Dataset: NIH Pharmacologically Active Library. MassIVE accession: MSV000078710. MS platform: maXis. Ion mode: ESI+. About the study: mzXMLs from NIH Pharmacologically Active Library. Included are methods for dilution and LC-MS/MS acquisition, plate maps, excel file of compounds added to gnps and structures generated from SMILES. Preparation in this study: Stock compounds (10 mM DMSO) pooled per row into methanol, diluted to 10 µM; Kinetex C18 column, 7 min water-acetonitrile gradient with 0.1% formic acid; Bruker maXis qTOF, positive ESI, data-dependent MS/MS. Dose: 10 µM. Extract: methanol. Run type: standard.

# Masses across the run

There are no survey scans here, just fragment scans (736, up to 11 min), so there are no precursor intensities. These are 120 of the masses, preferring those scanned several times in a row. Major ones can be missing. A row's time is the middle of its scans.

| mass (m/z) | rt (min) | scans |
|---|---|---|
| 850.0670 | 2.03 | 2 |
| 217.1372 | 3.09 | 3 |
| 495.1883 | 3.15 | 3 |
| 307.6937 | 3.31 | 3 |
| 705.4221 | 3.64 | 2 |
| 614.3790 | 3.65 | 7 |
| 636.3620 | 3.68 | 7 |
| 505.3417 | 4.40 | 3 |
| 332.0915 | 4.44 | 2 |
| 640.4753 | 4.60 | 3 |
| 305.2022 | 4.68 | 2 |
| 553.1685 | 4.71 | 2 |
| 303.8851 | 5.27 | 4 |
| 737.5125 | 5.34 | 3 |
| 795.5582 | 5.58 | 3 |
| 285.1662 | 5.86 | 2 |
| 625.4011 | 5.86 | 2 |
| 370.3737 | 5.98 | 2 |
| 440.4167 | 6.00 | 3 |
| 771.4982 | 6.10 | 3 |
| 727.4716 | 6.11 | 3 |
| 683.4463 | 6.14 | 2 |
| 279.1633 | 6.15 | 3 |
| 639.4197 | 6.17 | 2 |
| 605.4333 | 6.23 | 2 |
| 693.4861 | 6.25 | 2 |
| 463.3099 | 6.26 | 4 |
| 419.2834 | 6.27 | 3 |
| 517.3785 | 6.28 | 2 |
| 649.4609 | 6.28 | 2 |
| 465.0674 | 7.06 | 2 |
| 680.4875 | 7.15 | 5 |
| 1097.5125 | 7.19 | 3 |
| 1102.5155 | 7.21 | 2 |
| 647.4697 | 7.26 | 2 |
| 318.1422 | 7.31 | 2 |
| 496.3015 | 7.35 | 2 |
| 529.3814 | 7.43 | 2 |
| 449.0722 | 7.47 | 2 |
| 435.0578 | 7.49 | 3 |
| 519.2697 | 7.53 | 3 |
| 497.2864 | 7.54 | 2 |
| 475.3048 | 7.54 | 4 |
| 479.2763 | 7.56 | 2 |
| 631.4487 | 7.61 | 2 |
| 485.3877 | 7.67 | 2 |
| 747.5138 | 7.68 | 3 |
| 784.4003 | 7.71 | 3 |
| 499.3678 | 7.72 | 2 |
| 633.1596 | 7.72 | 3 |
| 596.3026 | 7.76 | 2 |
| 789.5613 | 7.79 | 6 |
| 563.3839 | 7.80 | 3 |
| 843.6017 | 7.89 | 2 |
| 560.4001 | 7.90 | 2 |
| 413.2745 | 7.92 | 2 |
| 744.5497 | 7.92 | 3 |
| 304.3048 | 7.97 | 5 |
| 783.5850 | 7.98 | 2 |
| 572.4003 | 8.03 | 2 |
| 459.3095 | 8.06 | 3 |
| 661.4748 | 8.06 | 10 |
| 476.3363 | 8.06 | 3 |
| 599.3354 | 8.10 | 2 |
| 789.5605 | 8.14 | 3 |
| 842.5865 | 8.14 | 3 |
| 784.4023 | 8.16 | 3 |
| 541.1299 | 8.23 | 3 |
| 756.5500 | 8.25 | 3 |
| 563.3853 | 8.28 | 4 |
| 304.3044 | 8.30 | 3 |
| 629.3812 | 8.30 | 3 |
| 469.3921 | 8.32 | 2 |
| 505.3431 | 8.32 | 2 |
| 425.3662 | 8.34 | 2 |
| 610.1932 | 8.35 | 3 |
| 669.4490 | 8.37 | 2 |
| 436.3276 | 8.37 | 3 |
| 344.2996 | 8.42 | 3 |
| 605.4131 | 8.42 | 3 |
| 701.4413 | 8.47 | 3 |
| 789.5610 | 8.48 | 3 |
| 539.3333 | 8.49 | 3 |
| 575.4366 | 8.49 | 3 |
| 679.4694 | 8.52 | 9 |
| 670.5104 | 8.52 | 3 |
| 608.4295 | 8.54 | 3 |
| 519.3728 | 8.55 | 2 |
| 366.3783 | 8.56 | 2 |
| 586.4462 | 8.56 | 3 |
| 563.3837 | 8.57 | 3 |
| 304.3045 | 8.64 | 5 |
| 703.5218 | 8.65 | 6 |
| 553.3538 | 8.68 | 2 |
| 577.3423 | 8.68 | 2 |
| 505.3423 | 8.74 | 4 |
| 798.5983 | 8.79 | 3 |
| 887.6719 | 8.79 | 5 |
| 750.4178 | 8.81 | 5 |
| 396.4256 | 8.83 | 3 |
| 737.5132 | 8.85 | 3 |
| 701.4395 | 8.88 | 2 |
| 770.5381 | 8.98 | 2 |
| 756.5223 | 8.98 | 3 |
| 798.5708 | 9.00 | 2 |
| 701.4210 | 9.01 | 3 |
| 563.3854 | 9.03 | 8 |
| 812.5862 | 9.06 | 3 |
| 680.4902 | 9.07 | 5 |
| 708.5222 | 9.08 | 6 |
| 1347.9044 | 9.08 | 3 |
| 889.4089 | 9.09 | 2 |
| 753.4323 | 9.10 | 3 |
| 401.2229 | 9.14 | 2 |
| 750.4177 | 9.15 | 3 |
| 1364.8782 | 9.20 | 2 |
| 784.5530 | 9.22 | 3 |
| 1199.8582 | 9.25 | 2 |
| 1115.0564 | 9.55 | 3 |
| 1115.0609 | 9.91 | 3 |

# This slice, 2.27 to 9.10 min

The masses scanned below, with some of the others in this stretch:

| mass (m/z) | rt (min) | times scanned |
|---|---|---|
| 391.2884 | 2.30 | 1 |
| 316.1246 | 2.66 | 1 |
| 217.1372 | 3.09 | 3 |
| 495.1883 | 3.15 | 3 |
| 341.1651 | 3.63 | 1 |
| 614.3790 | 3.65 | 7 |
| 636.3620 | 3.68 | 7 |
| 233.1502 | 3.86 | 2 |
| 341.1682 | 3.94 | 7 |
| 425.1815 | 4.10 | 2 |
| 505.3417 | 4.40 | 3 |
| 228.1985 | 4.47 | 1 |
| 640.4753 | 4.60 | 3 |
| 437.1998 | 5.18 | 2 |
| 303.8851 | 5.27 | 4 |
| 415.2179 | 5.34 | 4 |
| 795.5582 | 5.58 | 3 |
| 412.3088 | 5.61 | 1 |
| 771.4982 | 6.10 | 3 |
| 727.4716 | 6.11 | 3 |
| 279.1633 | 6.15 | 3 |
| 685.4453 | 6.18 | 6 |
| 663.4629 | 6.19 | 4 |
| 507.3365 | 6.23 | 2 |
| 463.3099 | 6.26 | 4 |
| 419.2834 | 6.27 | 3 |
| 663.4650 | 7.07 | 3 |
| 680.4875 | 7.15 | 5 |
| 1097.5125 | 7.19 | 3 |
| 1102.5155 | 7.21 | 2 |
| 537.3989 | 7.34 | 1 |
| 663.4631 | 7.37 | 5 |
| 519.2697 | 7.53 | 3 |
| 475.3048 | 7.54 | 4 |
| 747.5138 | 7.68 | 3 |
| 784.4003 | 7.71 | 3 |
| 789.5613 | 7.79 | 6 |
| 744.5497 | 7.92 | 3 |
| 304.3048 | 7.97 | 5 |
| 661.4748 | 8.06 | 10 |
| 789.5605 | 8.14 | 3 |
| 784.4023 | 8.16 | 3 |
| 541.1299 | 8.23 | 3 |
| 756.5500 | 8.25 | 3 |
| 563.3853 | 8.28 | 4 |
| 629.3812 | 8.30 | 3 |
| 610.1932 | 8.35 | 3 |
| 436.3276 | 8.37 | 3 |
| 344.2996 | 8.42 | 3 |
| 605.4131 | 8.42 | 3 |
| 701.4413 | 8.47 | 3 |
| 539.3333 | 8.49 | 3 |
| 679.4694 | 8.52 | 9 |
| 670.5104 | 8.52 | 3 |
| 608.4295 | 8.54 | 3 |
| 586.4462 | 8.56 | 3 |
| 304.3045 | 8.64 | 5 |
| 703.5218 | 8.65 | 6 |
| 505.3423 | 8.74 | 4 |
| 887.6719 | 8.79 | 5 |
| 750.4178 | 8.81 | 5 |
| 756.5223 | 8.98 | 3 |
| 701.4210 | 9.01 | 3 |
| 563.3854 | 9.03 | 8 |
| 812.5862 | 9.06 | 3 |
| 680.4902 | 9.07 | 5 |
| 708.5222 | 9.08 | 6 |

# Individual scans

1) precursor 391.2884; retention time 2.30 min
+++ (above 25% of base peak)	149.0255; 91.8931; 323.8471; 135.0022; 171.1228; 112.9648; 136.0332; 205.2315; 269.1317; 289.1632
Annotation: Best ion formula, uncertain: C24H39O4+. This scan alone may not settle the call. Much of the strong signal is not assigned to this ion.

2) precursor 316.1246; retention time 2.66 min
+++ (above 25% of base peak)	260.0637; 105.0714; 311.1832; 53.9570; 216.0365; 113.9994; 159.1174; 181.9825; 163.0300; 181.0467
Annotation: Best ion formula, uncertain: C17H19ClN3O+. This scan alone may not settle the call. Much of the strong signal is not assigned to this ion.

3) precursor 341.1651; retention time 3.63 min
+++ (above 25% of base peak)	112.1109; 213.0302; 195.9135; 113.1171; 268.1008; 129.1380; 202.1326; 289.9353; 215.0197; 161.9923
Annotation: [M+H]+ of C17H25ClN2O3; best candidate, uncertain: Eticlopride, CCc1cc(Cl)c(OC)c(C(=O)NCC2CCCN2CC)c1O. Much of the strong signal is not assigned to this ion.

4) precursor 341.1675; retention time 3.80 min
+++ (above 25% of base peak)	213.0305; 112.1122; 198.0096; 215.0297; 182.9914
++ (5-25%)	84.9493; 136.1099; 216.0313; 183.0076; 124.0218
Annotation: Best ion formula, uncertain: C20H25N2OS+. This scan alone may not settle the call. Much of the strong signal is not assigned to this ion.

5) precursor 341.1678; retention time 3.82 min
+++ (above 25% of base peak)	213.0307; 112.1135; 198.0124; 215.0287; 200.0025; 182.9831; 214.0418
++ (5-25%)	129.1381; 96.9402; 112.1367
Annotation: Best ion formula, uncertain: C20H25N2OS+. This scan alone may not settle the call. Much of the strong signal is not assigned to this ion.

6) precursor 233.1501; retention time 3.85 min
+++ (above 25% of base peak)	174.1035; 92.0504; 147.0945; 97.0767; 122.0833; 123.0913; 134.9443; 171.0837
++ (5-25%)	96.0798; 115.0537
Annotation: Best ion formula, uncertain: C9H18N6Na+. This ion alone may not settle the call. Much of the strong signal is not assigned to this ion.

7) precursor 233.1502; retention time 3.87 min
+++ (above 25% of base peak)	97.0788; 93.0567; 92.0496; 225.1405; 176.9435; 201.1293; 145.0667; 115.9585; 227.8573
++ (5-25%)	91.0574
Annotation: Best ion formula, uncertain: C9H18N6Na+. This ion alone may not settle the call. Much of the strong signal is not assigned to this ion.

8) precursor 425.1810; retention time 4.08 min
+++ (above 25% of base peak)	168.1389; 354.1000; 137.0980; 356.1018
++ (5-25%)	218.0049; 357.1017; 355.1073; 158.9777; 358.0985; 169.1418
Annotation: [M+H]+ of C22H30Cl2N2O2; best candidate, uncertain: Spiradoline, CN(C(=O)Cc1ccc(Cl)c(Cl)c1)C1CCC2(CCCO2)CC1N1CCCC1.
Possible structures for C22H30Cl2N2O2 [M+H]+ (probability): Spiradoline, CN(C(=O)Cc1ccc(Cl)c(Cl)c1)C1CCC2(CCCO2)CC1N1CCCC1: 56% | none of these: 44%
Peak assignments: 168.1389: C10H18NO+ | 354.1000: C18H22Cl2NO2+ loss of C4H9N

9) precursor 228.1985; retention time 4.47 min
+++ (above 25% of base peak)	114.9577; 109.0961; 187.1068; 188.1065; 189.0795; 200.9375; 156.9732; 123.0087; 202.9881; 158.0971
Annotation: Best ion formula, uncertain: C13H26NO2+. This scan alone may not settle the call. Much of the strong signal is not assigned to this ion.

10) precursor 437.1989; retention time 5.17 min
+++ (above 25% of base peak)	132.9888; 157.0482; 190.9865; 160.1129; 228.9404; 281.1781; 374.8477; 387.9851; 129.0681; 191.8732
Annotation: Best ion formula, uncertain: C24H30NaO6+. This ion alone may not settle the call. Much of the strong signal is not assigned to this ion.

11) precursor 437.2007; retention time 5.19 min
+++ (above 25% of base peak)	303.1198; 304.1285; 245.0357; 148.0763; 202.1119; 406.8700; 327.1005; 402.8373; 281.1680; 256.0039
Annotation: Best ion formula, uncertain: C24H31ClN2NaO2+. This ion alone may not settle the call.

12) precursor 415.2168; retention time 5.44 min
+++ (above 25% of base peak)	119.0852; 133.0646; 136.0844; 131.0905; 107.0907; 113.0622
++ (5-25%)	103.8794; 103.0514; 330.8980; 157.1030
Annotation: Best ion formula, uncertain: C24H31O6+. This scan alone may not settle the call. Much of the strong signal is not assigned to this ion.

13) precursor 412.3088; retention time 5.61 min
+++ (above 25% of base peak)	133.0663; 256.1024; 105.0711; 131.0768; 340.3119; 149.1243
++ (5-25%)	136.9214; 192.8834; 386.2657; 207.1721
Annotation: Best ion formula, uncertain: C23H42NO5+. This scan alone may not settle the call. Much of the strong signal is not assigned to this ion.

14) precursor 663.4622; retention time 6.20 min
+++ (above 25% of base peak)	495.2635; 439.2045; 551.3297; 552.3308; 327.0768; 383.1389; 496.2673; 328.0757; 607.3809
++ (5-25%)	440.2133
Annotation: The ion is C42H64O4P+. This scan alone may not settle the call.

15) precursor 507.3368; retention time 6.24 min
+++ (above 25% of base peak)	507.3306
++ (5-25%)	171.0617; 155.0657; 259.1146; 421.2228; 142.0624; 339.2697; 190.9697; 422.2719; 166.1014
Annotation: Best ion formula, uncertain: C29H47O7+. This scan alone may not settle the call.

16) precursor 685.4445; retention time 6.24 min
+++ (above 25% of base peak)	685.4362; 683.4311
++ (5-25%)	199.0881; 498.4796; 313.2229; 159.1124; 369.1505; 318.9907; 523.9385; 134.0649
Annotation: Best ion formula, uncertain: C42H63NaO4P+. This ion alone may not settle the call.

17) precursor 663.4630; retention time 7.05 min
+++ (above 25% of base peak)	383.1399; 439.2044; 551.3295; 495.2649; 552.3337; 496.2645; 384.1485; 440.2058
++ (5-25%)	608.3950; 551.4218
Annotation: [M+H]+ of C42H63O4P, probably Tris(2,4-di-tert-butylphenyl)phosphate, CC(C)(C)c1ccc(OP(=O)(Oc2ccc(C(C)(C)C)cc2C(C)(C)C)Oc2ccc(C(C)(C)C)cc2C(C)(C)C)c(C(C)(C)C)c1. Likely class: Organic phosphoric acids and derivatives.
Possible structures for C42H63O4P [M+H]+ (probability): Tris(2,4-di-tert-butylphenyl)phosphate, CC(C)(C)c1ccc(OP(=O)(Oc2ccc(C(C)(C)C)cc2C(C)(C)C)Oc2ccc(C(C)(C)C)cc2C(C)(C)C)c(C(C)(C)C)c1: 81% | none of these: 19%
Peak assignments: 383.1399: C22H24O4P+ | 439.2044: C26H32O4P+ | 495.2649: C30H40O4P+ | 551.3295: C34H48O4P+

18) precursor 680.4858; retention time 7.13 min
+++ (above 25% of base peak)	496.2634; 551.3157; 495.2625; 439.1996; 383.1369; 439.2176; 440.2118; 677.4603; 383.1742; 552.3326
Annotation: Best ion formula, uncertain: C42H67NO4P+. This scan alone may not settle the call.

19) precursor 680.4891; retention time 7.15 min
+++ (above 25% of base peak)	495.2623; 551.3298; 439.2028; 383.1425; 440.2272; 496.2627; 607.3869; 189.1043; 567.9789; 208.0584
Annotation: Best ion formula, uncertain: C42H67NO4P+. This scan alone may not settle the call.

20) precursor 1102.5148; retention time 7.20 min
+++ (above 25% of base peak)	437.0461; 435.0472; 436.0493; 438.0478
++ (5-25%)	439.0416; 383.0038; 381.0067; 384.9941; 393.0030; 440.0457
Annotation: Best ion formula, uncertain: C52H80NO24+.
Peak assignments: 381.0067: C15H9O12+ | 436.0493: C18H14NO12+

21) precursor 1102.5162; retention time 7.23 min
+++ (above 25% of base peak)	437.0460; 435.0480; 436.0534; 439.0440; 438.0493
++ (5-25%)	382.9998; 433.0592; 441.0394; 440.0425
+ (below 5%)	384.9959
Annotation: Best ion formula, uncertain: C52H80NO24+.

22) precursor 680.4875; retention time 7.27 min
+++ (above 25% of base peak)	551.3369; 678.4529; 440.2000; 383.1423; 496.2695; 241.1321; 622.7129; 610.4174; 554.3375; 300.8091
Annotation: Best ion formula, uncertain: C42H67NO4P+. This scan alone may not settle the call.

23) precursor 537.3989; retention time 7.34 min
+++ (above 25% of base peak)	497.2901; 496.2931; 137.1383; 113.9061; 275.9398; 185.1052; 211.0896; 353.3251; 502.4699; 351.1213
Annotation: Best ion formula, uncertain: C30H58NaO4S+. This ion alone may not settle the call. Much of the strong signal is not assigned to this ion.

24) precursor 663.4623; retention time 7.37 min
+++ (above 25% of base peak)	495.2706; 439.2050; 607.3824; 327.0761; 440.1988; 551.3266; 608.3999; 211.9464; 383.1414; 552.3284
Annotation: Best ion formula, uncertain: C42H64O4P+. This scan alone may not settle the call.

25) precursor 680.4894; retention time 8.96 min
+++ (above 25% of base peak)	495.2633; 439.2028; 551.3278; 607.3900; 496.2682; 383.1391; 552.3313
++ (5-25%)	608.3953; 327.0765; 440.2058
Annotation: [M+NH4]+ of C42H63O4P, probably Tris(2,4-di-tert-butylphenyl)phosphate, CC(C)(C)c1ccc(OP(=O)(Oc2ccc(C(C)(C)C)cc2C(C)(C)C)Oc2ccc(C(C)(C)C)cc2C(C)(C)C)c(C(C)(C)C)c1. Likely class: Organic phosphoric acids and derivatives.
Possible structures for C42H63O4P [M+NH4]+ (probability): Tris(2,4-di-tert-butylphenyl)phosphate, CC(C)(C)c1ccc(OP(=O)(Oc2ccc(C(C)(C)C)cc2C(C)(C)C)Oc2ccc(C(C)(C)C)cc2C(C)(C)C)c(C(C)(C)C)c1: 84% | none of these: 16%
Peak assignments: 383.1391: C22H24O4P+ | 439.2028: C26H32O4P+ | 495.2633: C30H40O4P+ | 551.3278: C34H48O4P+ | 607.3900: C38H56O4P+ loss of C4H11N

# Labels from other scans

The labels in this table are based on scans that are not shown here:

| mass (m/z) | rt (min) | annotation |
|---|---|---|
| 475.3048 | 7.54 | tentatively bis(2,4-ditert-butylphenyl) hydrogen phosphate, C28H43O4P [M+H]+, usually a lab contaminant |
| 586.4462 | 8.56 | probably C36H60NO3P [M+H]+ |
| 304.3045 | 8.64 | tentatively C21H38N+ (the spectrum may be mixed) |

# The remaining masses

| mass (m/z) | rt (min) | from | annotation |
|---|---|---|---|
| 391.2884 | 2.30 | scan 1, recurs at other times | tentatively C24H39O4+ (the spectrum may be mixed) (perhaps background, or a peak's tail) |
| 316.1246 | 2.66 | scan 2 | tentatively C17H19ClN3O+ (the spectrum may be mixed) |
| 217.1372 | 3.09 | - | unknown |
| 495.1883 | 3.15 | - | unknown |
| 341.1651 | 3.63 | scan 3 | tentatively Eticlopride, C17H25ClN2O3 [M+H]+ (the spectrum may be mixed) |
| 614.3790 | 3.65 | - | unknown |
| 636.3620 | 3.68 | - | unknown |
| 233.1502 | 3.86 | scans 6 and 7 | tentatively C9H18N6Na+ (the spectrum may be mixed) |
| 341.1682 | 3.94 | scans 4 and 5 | tentatively C20H25N2OS+ (the spectrum may be mixed) |
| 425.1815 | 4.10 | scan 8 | tentatively Spiradoline, C22H30Cl2N2O2 [M+H]+ |
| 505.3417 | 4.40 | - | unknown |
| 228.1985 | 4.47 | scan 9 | tentatively C13H26NO2+ (the spectrum may be mixed) |
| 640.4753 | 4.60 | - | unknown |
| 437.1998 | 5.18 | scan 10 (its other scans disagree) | tentatively C24H30NaO6+ (the spectrum may be mixed) |
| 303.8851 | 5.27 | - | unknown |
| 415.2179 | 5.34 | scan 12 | tentatively C24H31O6+ (the spectrum may be mixed) |
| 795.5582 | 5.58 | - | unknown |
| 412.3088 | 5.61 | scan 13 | tentatively C23H42NO5+ (the spectrum may be mixed) |
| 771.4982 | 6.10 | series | likely a PEG-type polymer or detergent, in a series with steps of C2H4O |
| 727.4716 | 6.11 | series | likely a PEG-type polymer or detergent, in a series with steps of C2H4O |
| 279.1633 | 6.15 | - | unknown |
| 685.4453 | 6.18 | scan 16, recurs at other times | tentatively C42H63NaO4P+ (perhaps background, or a peak's tail) |
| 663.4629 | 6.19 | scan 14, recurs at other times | probably C42H64O4P+ (perhaps background, or a peak's tail) |
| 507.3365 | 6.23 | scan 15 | tentatively C29H47O7+, in a PEG-type series, so probably a contaminant |
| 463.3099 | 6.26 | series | likely a PEG-type polymer or detergent, in a series with steps of C2H4O |
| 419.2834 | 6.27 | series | likely a PEG-type polymer or detergent, in a series with steps of C2H4O |
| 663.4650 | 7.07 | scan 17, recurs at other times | likely Tris(2,4-di-tert-butylphenyl)phosphate, C42H63O4P [M+H]+, usually a lab contaminant (perhaps background, or a peak's tail) |
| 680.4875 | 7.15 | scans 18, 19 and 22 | tentatively C42H67NO4P+ |
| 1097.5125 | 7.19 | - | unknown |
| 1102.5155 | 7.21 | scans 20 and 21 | tentatively C52H80NO24+ |
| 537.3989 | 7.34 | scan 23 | tentatively C30H58NaO4S+ (the spectrum may be mixed) |
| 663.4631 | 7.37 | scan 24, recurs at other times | tentatively C42H64O4P+ (perhaps background, or a peak's tail) |
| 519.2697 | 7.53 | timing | probably [M+2Na-H]+ of the molecule that gives 475.3048 (C28H43O4P), usually a lab contaminant |
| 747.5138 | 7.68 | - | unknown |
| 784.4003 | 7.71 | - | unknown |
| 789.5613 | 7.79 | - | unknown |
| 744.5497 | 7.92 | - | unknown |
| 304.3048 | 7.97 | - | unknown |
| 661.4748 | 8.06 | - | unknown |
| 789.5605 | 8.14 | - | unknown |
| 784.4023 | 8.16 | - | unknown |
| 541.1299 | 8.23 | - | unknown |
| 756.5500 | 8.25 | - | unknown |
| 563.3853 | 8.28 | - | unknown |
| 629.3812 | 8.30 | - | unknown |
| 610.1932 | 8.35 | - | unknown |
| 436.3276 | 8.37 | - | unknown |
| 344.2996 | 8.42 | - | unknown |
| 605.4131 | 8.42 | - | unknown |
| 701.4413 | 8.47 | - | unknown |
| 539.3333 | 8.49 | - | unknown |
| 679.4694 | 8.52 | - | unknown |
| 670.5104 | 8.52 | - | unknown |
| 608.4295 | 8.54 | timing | probably [M+Na]+ of the molecule that gives 586.4462 (C36H60NO3P) |
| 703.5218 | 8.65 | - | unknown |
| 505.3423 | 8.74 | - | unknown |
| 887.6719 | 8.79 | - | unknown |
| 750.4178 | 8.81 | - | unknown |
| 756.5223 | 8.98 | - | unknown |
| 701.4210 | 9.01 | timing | probably [M+K]+ of the molecule that gives 680.4902 (likely Tris(2,4-di-tert-butylphenyl)phosphate), usually a lab contaminant |
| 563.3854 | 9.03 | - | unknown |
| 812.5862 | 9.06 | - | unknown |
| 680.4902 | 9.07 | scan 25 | likely Tris(2,4-di-tert-butylphenyl)phosphate, C42H63O4P [M+NH4]+, usually a lab contaminant |
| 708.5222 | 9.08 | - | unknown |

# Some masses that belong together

- At 7.54 min, 2 masses probably come from one molecule, tentatively bis(2,4-ditert-butylphenyl) hydrogen phosphate (C28H43O4P), usually a lab contaminant: 475.3048 [M+H]+ and 519.2697 [M+2Na-H]+.
- At 8.56 min, 2 masses probably come from one molecule, C36H60NO3P: 586.4462 [M+H]+ and 608.4295 [M+Na]+.
- At 9.07 min, 2 masses probably come from one molecule, likely Tris(2,4-di-tert-butylphenyl)phosphate (C42H63O4P), usually a lab contaminant: 680.4902 [M+NH4]+ and 701.4210 [M+K]+.